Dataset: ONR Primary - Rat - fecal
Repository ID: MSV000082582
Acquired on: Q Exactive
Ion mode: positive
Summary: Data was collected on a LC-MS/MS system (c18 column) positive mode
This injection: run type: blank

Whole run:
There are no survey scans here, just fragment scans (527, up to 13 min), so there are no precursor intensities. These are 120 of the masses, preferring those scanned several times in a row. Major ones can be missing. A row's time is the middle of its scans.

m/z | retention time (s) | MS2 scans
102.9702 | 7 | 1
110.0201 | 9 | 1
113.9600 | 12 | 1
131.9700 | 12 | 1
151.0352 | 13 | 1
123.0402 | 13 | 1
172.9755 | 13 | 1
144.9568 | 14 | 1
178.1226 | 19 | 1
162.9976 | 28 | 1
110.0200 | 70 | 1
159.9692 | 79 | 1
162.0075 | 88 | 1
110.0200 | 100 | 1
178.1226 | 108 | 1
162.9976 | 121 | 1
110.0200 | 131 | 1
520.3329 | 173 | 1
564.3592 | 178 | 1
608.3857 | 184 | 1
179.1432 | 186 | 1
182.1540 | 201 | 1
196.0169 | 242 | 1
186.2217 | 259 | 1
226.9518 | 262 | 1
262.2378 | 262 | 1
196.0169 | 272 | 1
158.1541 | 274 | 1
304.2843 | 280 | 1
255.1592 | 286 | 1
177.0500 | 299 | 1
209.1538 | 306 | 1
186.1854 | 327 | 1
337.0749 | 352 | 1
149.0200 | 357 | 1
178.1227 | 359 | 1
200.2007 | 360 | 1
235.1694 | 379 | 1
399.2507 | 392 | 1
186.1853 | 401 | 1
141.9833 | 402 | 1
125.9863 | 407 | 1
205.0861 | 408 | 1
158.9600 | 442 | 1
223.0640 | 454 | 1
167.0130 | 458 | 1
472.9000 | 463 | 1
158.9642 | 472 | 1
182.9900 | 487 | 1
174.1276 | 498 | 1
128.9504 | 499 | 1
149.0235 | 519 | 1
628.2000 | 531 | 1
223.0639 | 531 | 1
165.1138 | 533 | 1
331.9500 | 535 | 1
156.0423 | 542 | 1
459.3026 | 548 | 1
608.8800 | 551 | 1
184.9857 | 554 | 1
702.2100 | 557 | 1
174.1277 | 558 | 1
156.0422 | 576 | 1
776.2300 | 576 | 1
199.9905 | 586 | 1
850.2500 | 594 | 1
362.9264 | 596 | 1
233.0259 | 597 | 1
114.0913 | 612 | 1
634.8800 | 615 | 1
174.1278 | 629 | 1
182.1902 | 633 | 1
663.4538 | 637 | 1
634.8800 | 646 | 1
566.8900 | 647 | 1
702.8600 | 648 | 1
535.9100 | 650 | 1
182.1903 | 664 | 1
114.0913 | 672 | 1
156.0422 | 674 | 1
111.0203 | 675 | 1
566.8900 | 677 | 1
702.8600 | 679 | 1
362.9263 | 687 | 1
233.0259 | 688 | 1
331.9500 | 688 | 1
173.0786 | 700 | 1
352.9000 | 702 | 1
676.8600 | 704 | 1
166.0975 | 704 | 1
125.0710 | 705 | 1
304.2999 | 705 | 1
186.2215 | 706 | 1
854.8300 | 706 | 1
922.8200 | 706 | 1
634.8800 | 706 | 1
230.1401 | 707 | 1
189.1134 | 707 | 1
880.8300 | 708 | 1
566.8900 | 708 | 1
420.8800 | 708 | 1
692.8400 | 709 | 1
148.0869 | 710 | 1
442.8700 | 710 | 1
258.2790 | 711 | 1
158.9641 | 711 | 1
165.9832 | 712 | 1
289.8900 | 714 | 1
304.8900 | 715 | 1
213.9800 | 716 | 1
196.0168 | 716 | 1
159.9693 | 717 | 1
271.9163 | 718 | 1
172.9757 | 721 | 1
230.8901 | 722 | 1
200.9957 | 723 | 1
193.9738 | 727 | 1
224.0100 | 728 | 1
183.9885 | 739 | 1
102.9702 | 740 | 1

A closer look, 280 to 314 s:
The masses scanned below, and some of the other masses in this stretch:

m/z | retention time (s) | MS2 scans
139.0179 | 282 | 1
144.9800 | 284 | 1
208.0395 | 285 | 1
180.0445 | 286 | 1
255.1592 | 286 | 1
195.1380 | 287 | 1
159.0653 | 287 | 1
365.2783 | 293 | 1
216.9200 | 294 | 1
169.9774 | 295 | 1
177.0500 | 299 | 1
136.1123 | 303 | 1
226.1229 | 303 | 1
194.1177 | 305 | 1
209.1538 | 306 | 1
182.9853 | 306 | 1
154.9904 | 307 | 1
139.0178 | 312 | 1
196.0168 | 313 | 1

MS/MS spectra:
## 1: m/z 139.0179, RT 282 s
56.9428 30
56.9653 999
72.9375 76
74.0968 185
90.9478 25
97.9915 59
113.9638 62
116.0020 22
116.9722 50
Reads as inorganic or metal-containing ion. Confidence 0.80.

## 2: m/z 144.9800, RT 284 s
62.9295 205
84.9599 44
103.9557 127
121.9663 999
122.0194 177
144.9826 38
Reads as inorganic or metal-containing ion. Confidence 0.80.

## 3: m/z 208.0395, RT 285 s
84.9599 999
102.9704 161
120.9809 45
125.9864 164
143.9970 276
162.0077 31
Likely calcium adduct ion: CaC7H10N3O2+. Confidence 0.80.

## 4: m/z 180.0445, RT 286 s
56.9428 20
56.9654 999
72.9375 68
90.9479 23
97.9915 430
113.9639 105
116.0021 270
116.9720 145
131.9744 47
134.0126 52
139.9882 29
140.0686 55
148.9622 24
Likely calcium adduct ion: CaC6H10N3O+. Confidence 0.94.

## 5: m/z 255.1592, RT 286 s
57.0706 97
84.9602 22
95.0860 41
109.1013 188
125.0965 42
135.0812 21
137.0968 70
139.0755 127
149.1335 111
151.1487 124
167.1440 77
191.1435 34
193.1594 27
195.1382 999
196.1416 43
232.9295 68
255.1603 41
Likely formula C14H22O4 ([M+H]+, ion C14H23O4+). Confidence 0.90.
Peak formulas, by exact mass: 57.0706 C4H9+; 95.0860 C7H11+; 109.1013 C8H13+; 125.0965 C8H13O+; 137.0968 C9H13O+; 139.0755 C8H11O2+; 149.1335 C11H17+; 151.1487 C11H19+; 167.1440 C11H19O+; 195.1382 C12H19O2+; 255.1603 C14H23O4+ (precursor)

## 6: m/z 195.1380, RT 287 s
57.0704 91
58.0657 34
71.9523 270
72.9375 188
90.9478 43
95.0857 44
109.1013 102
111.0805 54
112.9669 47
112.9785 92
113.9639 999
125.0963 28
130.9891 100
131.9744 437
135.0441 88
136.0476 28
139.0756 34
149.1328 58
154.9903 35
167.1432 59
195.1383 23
Likely formula C12H18O2 ([M+H]+, ion C12H19O2+). Some main peaks are unassigned, so the spectrum may be mixed.

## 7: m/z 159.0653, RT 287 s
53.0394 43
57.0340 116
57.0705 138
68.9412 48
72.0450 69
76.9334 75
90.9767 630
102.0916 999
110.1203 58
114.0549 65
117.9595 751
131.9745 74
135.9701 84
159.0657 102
Tentative composition C7H11O4+. The call may need more than this one scan.

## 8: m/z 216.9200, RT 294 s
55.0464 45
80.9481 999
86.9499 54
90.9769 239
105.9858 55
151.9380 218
Reads as inorganic or metal-containing ion. Confidence 0.80.

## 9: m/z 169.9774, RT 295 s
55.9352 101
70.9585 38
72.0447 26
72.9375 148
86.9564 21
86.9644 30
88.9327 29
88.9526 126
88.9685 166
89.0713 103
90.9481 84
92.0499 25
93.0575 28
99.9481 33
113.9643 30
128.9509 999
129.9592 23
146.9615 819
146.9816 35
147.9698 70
Reads as inorganic or metal-containing ion. Confidence 0.80.

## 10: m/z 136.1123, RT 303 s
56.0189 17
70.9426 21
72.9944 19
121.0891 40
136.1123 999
Ion formula C9H14N+; adduct and structure open.

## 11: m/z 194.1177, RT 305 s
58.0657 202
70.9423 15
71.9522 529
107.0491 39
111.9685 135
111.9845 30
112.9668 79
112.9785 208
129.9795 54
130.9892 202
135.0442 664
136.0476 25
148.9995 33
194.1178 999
Likely formula C11H16NO2 ([M]+, ion C11H16NO2+).

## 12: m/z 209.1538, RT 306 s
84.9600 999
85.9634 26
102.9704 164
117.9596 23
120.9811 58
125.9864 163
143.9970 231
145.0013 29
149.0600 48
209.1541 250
Tentative composition C13H21O2+. The call may need more than this one scan. Some main peaks are unassigned, so the spectrum may be mixed.

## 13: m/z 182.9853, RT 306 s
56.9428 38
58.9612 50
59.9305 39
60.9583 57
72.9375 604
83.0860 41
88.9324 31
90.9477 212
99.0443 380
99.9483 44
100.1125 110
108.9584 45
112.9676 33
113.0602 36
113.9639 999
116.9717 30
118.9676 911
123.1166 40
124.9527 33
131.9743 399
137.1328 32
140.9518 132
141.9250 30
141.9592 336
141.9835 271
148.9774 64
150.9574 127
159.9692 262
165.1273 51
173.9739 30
Reads as inorganic or metal-containing ion. Confidence 0.80.

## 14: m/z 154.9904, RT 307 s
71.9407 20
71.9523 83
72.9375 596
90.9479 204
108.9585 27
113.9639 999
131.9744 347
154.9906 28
Reads as inorganic or metal-containing ion. Confidence 0.80.

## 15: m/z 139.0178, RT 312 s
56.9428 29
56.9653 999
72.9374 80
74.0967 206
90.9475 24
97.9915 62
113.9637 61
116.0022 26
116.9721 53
Reads as inorganic or metal-containing ion. Confidence 0.80.

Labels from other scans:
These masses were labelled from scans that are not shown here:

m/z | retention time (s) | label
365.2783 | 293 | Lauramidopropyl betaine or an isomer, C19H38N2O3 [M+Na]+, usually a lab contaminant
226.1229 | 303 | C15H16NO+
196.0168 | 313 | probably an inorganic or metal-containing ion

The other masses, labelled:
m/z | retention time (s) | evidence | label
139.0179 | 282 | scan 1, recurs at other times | probably an inorganic or metal-containing ion (perhaps background, or a peak's tail)
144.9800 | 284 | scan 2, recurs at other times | probably an inorganic or metal-containing ion (perhaps background, or a peak's tail)
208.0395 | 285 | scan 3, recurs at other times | probably a calcium adduct ion (perhaps background, or a peak's tail)
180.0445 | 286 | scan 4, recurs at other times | probably a calcium adduct ion (perhaps background, or a peak's tail)
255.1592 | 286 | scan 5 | probably C14H22O4 [M+H]+
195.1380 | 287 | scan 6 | probably C12H18O2 [M+H]+ (the spectrum may be mixed)
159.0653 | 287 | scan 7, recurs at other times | tentatively C7H11O4+ (perhaps background, or a peak's tail)
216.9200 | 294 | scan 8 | probably an inorganic or metal-containing ion
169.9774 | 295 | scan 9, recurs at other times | probably an inorganic or metal-containing ion (perhaps background, or a peak's tail)
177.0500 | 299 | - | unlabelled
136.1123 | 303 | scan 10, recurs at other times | probably C9H14N+ (perhaps background, or a peak's tail)
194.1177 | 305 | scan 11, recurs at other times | probably C11H16NO2 [M]+ (perhaps background, or a peak's tail)
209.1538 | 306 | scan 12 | tentatively C13H21O2+ (the spectrum may be mixed)
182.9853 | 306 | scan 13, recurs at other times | probably an inorganic or metal-containing ion (perhaps background, or a peak's tail)
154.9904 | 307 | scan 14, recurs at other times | probably an inorganic or metal-containing ion (perhaps background, or a peak's tail)
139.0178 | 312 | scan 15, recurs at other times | probably an inorganic or metal-containing ion (perhaps background, or a peak's tail)